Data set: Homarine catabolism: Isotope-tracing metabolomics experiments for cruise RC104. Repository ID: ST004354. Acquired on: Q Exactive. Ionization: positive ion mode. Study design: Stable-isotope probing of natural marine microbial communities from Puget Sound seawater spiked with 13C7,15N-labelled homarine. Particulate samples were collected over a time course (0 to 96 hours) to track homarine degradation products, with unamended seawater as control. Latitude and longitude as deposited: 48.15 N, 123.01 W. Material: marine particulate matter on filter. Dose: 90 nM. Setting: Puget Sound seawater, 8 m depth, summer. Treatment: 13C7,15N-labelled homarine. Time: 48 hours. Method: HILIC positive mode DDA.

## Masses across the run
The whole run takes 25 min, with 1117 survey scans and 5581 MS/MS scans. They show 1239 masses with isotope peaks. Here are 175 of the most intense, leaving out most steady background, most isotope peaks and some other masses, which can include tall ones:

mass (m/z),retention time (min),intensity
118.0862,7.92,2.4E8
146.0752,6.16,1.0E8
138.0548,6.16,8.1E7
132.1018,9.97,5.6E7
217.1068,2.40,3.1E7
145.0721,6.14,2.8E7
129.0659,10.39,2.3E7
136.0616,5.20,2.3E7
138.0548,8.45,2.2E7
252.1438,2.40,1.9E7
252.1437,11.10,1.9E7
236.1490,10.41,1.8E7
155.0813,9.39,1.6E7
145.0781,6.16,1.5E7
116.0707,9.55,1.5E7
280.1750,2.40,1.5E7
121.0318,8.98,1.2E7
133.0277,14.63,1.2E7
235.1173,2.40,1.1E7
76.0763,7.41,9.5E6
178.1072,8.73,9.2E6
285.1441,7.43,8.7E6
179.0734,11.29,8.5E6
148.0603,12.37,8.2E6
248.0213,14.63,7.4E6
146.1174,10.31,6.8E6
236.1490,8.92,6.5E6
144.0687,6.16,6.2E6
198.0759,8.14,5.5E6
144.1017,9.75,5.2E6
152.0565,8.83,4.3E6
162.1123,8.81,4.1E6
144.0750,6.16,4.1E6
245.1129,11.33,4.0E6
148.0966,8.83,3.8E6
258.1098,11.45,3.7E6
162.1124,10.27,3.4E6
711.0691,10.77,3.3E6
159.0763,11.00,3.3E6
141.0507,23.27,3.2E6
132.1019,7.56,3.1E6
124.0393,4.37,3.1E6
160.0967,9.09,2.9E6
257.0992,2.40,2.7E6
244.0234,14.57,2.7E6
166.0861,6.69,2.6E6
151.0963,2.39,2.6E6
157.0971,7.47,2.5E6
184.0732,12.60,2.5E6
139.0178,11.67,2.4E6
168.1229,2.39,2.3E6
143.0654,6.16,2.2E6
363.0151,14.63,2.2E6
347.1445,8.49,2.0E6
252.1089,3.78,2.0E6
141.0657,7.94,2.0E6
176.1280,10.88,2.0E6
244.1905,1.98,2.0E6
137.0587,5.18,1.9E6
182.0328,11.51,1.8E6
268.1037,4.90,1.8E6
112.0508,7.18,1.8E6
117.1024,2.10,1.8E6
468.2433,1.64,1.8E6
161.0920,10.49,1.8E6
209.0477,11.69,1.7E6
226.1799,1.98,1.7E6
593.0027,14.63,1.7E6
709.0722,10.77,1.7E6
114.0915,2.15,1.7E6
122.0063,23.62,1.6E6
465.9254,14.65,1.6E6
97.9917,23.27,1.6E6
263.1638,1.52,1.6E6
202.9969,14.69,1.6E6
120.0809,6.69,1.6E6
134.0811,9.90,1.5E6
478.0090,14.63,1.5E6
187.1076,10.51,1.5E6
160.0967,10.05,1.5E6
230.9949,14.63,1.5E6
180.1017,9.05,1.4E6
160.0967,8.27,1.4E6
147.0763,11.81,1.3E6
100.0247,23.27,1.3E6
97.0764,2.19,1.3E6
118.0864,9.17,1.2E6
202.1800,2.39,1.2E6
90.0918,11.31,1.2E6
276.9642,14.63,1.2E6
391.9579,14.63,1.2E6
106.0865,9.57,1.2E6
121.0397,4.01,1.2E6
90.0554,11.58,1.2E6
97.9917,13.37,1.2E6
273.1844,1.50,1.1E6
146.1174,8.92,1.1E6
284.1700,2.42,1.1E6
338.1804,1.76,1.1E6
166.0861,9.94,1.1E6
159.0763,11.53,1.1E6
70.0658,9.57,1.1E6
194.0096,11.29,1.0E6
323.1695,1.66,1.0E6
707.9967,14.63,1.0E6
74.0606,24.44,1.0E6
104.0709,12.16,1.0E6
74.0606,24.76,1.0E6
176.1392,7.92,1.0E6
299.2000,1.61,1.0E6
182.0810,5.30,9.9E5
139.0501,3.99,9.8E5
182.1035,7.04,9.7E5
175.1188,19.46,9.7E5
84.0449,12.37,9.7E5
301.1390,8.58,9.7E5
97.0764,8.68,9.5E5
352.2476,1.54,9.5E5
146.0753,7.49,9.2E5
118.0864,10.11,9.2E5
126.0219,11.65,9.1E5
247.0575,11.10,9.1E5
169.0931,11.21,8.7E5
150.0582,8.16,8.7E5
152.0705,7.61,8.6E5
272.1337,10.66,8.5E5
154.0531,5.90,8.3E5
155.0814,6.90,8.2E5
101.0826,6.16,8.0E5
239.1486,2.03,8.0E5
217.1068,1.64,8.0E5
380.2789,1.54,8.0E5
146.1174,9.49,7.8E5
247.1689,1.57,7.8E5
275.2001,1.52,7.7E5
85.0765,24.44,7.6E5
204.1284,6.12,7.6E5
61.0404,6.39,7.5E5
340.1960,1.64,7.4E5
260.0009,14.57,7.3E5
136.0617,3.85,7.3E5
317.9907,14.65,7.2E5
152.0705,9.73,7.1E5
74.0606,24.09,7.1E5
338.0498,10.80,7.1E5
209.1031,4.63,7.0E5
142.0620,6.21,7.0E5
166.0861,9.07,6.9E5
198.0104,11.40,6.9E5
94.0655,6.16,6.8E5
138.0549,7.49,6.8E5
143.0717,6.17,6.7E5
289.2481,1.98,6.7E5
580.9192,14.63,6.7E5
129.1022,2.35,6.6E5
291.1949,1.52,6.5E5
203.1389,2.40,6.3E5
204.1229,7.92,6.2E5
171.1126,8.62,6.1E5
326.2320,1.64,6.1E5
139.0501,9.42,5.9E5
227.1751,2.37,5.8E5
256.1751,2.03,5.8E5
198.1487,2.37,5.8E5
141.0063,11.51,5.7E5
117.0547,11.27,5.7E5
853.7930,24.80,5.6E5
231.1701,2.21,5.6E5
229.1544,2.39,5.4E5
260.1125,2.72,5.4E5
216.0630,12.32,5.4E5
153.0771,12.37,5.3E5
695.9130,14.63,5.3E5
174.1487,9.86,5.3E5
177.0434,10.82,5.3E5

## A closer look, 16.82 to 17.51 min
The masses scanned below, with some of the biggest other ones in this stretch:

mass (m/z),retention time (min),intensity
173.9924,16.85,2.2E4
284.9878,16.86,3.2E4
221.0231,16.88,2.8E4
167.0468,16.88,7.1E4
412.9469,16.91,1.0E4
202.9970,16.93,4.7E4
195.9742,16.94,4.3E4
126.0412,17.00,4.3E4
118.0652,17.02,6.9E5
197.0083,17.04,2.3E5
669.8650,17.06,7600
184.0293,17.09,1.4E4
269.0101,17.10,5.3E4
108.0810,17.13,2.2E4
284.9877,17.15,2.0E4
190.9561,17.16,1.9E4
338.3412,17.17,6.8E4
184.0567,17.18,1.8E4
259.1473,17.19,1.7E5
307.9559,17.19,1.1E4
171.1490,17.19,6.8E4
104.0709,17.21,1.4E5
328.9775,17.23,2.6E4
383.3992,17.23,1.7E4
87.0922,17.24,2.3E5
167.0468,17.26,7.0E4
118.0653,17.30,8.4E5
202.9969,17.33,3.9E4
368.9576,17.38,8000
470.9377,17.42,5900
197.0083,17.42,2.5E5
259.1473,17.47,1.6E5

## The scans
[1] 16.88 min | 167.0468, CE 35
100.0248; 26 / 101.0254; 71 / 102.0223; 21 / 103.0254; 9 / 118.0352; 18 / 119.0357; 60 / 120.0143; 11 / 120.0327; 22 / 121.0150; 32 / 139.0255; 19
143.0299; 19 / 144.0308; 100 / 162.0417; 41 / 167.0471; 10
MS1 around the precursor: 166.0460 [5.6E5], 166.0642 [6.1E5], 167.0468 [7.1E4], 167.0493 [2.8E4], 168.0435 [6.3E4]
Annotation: Best ion formula, uncertain: C5H12O4P+. This ion alone may not settle the call. Some main peaks are unassigned, so the spectrum may be mixed. The spectrum may be mixed.

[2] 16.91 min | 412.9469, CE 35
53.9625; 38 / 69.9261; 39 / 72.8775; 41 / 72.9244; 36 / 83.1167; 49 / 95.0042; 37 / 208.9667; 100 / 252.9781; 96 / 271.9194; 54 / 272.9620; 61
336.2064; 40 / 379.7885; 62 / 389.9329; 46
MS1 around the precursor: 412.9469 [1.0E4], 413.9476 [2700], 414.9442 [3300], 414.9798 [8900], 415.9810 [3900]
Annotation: Reads as inorganic or metal-containing ion.

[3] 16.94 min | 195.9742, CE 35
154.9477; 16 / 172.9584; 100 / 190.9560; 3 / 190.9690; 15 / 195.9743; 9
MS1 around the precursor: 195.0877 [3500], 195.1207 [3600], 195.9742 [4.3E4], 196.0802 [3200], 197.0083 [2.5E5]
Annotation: Reads as inorganic or metal-containing ion.

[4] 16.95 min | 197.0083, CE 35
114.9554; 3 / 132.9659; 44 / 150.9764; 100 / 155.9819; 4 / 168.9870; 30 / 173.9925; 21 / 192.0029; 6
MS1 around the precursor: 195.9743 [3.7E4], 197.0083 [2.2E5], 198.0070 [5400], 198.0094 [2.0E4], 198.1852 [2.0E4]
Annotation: Reads as inorganic or metal-containing ion.

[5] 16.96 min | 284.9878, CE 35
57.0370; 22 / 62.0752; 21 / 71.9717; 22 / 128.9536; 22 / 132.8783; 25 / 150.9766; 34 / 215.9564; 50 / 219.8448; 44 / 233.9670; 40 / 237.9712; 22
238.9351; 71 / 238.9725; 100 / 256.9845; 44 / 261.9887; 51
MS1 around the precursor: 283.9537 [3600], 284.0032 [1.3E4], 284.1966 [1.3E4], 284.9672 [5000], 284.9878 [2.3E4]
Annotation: Reads as inorganic or metal-containing ion.

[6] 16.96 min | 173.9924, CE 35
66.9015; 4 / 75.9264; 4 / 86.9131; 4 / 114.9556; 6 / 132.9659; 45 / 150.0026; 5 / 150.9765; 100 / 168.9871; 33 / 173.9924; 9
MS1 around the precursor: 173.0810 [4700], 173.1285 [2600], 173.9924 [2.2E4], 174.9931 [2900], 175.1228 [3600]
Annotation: Reads as inorganic or metal-containing ion.

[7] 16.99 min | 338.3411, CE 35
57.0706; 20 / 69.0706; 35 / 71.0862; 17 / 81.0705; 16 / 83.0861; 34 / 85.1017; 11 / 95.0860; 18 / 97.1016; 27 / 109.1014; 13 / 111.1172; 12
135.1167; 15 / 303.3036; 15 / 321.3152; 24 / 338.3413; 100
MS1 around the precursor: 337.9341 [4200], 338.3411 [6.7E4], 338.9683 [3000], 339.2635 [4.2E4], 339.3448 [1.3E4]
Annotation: Likely formula C22H43NO ([M+H]+, ion C22H44NO+).
Assigned peaks: 57.0706 C4H9+; 69.0706 C5H9+; 71.0862 C5H11+; 81.0705 C6H9+; 83.0861 C6H11+; 85.1017 C6H13+; 95.0860 C7H11+; 97.1016 C7H13+; 109.1014 C8H13+; 111.1172 C8H15+; 135.1167 C10H15+; 321.3152 C22H41O+ loss of NH3; 338.3413 C22H44NO+ precursor

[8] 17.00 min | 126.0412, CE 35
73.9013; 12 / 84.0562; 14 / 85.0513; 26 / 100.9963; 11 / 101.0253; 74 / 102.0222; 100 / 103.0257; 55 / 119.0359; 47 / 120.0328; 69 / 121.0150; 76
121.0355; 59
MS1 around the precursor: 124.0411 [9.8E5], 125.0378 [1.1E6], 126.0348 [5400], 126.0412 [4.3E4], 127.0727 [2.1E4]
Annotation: Formula: undetermined. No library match.

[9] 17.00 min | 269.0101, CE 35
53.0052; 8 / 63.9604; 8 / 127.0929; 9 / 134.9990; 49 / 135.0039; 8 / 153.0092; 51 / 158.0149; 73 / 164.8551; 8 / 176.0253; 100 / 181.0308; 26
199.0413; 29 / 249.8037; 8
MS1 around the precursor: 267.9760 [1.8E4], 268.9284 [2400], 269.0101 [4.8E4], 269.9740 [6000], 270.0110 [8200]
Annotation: Reads as metal adduct ion.

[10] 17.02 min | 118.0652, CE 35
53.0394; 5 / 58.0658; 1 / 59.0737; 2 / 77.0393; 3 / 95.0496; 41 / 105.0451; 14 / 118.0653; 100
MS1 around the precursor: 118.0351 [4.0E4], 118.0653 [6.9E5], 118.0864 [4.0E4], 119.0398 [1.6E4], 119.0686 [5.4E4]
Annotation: Best ion formula, uncertain: C8H8N+.

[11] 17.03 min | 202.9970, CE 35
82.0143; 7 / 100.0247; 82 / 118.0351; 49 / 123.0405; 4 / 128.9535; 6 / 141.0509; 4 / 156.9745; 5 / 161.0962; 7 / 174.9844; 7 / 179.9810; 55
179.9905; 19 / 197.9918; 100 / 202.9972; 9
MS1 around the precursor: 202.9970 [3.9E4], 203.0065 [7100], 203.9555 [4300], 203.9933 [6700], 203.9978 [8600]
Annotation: Probably not a sample metabolite as such: magnesium adduct ion, MgC4H7N2O4S+.

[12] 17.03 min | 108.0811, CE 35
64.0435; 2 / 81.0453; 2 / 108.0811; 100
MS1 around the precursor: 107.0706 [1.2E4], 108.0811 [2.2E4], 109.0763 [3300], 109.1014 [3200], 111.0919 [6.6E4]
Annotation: Best ion formula, uncertain: C7H10N+. Possibly formed in the source.

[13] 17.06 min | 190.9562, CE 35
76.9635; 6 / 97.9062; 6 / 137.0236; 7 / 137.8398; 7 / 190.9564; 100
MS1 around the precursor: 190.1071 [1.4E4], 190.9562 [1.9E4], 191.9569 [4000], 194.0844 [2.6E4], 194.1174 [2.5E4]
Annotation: Reads as inorganic or metal-containing ion.

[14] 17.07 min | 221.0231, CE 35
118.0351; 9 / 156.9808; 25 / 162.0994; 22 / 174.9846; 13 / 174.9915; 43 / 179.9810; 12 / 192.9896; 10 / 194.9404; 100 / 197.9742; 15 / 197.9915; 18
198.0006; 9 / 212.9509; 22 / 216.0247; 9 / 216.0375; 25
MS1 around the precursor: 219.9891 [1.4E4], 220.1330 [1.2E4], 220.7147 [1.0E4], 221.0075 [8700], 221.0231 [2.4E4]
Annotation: Reads as inorganic or metal-containing ion. A better scan would help confirm this. The spectrum may be mixed.

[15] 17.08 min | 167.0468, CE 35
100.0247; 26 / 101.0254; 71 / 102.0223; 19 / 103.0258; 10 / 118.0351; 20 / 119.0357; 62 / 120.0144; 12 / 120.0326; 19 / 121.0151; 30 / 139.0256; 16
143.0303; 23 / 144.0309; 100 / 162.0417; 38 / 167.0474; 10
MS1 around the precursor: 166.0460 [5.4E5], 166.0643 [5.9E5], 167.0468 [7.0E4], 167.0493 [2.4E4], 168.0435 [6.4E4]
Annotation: Formula: undetermined. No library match. The spectrum may be mixed.

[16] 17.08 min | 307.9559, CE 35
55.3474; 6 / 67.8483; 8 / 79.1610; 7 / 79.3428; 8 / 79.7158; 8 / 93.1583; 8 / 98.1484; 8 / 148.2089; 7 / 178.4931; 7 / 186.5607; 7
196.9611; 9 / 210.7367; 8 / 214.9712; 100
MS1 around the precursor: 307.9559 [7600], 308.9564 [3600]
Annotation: Reads as inorganic or metal-containing ion.

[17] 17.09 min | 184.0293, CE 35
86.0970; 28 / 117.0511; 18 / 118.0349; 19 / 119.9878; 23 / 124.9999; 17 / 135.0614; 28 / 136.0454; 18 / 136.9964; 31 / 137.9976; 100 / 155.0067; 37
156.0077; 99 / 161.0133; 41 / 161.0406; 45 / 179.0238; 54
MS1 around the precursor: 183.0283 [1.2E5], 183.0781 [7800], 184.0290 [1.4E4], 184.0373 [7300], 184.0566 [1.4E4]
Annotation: Formula: undetermined. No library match. The spectrum may be mixed.

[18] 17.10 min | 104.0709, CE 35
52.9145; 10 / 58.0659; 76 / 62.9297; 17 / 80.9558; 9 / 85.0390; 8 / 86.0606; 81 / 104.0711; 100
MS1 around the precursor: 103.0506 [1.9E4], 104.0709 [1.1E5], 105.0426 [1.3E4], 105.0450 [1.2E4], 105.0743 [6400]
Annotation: Tentatively 3-aminoisobutanoic acid, CC(CN)C(=O)O or a related isomer (C4H9NO2, [M+H]+).
Chance of each structure for C4H9NO2 [M+H]+: 0.35 3-aminoisobutanoic acid, CC(CN)C(=O)O; 0.65 other
Assigned peaks: 58.0659 C3H8N+ loss of CH2O2; 86.0606 C4H8NO+ loss of H2O; 104.0711 C4H10NO2+ precursor

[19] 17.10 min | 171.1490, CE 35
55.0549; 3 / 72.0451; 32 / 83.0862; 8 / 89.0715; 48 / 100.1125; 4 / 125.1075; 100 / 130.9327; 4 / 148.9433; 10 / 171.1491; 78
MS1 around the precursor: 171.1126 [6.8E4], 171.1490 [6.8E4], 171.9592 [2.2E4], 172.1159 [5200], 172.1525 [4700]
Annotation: Tentatively Nepsilon,nepsilon,nepsilon-trimethyllysine, C[N+](C)(C)CCCCC(N)C(=O)[O-] (C9H20N2O2, [M+H-H2O]+). This ion alone may not settle the call. The spectrum may be mixed.
Assigned peaks: 72.0451 C3H6NO+ loss of C6H13N; 83.0862 C6H11+ loss of C3H8N2O; 89.0715 C3H9N2O+ loss of C6H10; 125.1075 C7H13N2+ loss of C2H6O; 171.1491 C9H19N2O+ precursor

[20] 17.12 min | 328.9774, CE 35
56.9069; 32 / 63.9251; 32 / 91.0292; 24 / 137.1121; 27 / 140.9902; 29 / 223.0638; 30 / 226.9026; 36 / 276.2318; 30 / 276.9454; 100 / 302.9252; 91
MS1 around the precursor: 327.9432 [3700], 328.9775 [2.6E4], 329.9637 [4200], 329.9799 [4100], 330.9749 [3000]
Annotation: Reads as inorganic or metal-containing ion. A better scan would help confirm this.

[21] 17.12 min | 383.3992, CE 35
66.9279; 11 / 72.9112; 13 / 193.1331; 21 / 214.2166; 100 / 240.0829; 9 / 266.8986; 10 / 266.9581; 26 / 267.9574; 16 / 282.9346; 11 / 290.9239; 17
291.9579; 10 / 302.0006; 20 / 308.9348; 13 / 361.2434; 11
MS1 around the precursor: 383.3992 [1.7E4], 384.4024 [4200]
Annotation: Best ion formula, uncertain: C24H51N2O+. Some main peaks are unassigned, so the spectrum may be mixed.

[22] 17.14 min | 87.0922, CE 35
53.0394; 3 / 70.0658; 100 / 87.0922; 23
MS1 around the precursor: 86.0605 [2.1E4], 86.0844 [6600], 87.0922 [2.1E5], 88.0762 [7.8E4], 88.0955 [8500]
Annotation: Likely formula C4H10N2 ([M+H]+, ion C4H11N2+).
Chance of each structure for C4H10N2 [M+H]+: 0.11 2-methylprop-1-ene-1,1-diamine, CC(C)=C(N)N; 0.04 1-imino-2-methylpropan-2-amine, CC(C)(N)C=N; 0.04 but-3-ene-1,1-diamine, C=CCC(N)N; 0.04 2-(methylideneamino)propan-2-amine, C=NC(C)(C)N; 0.03 pyrrolidin-3-amine, NC1CCNC1; 0.74 other
Assigned peaks: 70.0658 C4H8N+ loss of NH3; 87.0922 C4H11N2+ precursor

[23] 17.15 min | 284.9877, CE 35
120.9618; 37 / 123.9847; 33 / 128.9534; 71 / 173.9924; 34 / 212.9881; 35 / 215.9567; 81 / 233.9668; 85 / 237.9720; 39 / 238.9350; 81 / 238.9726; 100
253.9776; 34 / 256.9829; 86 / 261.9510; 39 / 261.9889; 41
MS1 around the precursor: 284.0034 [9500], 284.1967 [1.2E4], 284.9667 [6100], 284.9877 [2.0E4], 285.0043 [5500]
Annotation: Reads as inorganic or metal-containing ion.

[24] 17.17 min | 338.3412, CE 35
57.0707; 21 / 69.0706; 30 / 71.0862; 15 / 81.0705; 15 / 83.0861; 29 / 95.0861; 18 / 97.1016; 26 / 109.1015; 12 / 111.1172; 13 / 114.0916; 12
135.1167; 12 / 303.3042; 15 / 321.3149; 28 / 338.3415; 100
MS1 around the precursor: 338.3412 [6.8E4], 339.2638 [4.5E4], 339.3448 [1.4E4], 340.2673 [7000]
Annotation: Likely formula C22H43NO ([M+H]+, ion C22H44NO+). Class: Fatty Acyls.
Assigned peaks: 57.0707 C4H9+; 69.0706 C5H9+; 71.0862 C5H11+; 81.0705 C6H9+; 83.0861 C6H11+; 95.0861 C7H11+; 97.1016 C7H13+; 109.1015 C8H13+; 111.1172 C8H15+; 114.0916 C6H12NO+; 135.1167 C10H15+; 338.3415 C22H44NO+ precursor

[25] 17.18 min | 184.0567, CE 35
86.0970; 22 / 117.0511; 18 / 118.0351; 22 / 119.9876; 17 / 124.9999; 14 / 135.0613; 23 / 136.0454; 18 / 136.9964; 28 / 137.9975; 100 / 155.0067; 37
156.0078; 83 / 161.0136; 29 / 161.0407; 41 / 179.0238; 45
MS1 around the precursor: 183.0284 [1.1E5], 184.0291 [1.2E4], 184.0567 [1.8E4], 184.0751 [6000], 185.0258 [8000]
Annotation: Formula: undetermined. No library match. The spectrum may be mixed.

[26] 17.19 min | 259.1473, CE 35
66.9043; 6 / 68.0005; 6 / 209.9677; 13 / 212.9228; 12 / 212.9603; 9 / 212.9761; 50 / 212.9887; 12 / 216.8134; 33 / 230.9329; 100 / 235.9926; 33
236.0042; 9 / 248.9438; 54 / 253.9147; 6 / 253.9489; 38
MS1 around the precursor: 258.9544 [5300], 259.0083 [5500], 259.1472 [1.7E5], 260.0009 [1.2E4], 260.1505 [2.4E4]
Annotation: Reads as inorganic or metal-containing ion.

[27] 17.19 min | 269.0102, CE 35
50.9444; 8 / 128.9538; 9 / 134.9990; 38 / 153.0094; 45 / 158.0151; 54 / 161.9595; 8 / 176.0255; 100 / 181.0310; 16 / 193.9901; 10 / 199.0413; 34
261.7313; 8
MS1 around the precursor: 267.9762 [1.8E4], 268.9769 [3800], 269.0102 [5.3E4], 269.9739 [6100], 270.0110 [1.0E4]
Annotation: Reads as metal adduct ion.

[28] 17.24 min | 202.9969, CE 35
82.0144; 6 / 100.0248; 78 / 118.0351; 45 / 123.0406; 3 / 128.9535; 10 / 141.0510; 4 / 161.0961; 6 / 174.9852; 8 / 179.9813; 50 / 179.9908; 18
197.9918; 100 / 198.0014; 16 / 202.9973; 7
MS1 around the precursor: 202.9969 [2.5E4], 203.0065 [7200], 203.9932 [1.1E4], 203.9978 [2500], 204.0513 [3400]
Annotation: Probably not a sample metabolite as such: magnesium adduct ion, MgC4H7N2O4S+.

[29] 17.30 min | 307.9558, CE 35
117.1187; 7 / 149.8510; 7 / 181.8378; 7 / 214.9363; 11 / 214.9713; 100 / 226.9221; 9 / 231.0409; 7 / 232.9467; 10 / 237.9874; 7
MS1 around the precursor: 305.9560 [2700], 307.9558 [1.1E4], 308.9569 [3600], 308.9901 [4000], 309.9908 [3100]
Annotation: Reads as inorganic or metal-containing ion.

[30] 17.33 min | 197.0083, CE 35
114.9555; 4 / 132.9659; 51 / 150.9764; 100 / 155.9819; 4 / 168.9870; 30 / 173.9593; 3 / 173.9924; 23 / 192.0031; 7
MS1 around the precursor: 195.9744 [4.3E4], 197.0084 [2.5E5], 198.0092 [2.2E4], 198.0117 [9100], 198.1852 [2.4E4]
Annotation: Reads as inorganic or metal-containing ion.

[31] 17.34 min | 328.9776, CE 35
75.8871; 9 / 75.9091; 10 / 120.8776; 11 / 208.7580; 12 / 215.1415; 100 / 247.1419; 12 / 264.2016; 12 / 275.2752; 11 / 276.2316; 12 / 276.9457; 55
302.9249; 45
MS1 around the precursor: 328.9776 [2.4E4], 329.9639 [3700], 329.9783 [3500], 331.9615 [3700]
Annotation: Reads as inorganic or metal-containing ion. A better scan would help confirm this.

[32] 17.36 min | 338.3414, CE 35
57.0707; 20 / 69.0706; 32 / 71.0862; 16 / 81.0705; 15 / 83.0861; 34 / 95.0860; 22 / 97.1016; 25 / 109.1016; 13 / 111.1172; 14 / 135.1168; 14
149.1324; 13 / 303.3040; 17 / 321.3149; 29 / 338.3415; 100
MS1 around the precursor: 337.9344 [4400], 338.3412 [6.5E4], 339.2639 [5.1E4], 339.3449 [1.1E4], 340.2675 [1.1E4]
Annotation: Likely the lipid FA 22:1 amide (C22H43NO, [M+H]+).
Assigned peaks: 57.0707 C4H9+; 69.0706 C5H9+; 71.0862 C5H11+; 81.0705 C6H9+; 83.0861 C6H11+; 95.0860 C7H11+; 97.1016 C7H13+; 109.1016 C8H13+; 111.1172 C8H15+; 135.1168 C10H15+; 149.1324 C11H17+; 338.3415 C22H44NO+ precursor

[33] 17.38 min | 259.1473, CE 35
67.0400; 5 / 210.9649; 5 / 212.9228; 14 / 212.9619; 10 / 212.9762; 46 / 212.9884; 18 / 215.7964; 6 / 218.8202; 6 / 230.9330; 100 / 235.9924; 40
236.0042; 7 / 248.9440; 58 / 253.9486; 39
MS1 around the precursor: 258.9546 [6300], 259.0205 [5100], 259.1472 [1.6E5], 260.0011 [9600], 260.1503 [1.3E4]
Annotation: Reads as inorganic or metal-containing ion.

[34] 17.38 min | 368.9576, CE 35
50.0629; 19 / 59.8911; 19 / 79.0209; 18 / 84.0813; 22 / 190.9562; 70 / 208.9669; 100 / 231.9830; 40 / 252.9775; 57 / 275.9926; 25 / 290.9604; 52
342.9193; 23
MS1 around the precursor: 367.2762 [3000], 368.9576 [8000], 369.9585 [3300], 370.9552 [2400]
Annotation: Reads as inorganic or metal-containing ion.

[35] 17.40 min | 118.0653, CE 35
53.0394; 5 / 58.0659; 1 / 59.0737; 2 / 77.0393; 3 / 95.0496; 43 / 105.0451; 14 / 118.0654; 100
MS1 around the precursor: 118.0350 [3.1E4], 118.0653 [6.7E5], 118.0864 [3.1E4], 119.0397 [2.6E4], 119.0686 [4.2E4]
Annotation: Best ion formula, uncertain: C8H8N+.

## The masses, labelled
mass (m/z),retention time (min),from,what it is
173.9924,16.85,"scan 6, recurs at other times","probably an inorganic or metal-containing ion (perhaps background, or a peak's tail)"
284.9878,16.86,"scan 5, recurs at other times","probably an inorganic or metal-containing ion (perhaps background, or a peak's tail)"
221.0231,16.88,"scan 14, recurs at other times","probably an inorganic or metal-containing ion (perhaps background, or a peak's tail)"
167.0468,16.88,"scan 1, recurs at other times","tentatively C5H12O4P+ (the spectrum may be mixed) (perhaps background, or a peak's tail)"
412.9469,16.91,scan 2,probably an inorganic or metal-containing ion
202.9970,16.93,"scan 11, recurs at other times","probably a magnesium adduct ion (perhaps background, or a peak's tail)"
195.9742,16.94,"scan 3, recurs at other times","probably an inorganic or metal-containing ion (perhaps background, or a peak's tail)"
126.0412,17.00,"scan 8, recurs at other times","unknown (perhaps background, or a peak's tail)"
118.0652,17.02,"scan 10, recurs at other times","tentatively C8H8N+ (perhaps background, or a peak's tail)"
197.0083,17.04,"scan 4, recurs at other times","probably an inorganic or metal-containing ion (perhaps background, or a peak's tail)"
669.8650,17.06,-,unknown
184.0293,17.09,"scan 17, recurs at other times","unknown (perhaps background, or a peak's tail)"
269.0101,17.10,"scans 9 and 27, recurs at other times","probably a metal adduct ion (perhaps background, or a peak's tail)"
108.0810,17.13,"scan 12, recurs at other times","tentatively C7H10N+ (perhaps background, or a peak's tail)"
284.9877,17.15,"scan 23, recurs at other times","probably an inorganic or metal-containing ion (perhaps background, or a peak's tail)"
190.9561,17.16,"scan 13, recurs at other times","probably an inorganic or metal-containing ion (perhaps background, or a peak's tail)"
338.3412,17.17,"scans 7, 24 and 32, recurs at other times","likely FA 22:1 amide, C22H43NO [M+H]+, usually a lab contaminant (perhaps background, or a peak's tail)"
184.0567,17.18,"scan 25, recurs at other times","unknown (perhaps background, or a peak's tail)"
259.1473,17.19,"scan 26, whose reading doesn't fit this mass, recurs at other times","unknown (perhaps background, or a peak's tail)"
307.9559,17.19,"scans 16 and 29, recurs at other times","probably an inorganic or metal-containing ion (perhaps background, or a peak's tail)"
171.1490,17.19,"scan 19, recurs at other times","tentatively Nepsilon,nepsilon,nepsilon-trimethyllysine, C9H20N2O2 [M+H-H2O]+ (the spectrum may be mixed) (perhaps background, or a peak's tail)"
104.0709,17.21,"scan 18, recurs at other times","tentatively 3-aminoisobutanoic acid or an isomer, C4H9NO2 [M+H]+ (perhaps background, or a peak's tail)"
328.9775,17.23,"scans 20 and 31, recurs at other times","probably an inorganic or metal-containing ion (perhaps background, or a peak's tail)"
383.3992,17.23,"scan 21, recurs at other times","tentatively C24H51N2O+ (the spectrum may be mixed) (perhaps background, or a peak's tail)"
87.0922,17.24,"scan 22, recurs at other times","probably C4H10N2 [M+H]+ (perhaps background, or a peak's tail)"
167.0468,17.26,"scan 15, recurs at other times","unknown (perhaps background, or a peak's tail)"
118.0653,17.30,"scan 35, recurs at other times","tentatively C8H8N+ (perhaps background, or a peak's tail)"
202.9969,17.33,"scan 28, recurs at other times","probably a magnesium adduct ion (perhaps background, or a peak's tail)"
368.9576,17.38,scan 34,probably an inorganic or metal-containing ion
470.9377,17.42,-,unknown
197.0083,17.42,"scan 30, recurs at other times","probably an inorganic or metal-containing ion (perhaps background, or a peak's tail)"
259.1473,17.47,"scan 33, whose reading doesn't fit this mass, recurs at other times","unknown (perhaps background, or a peak's tail)"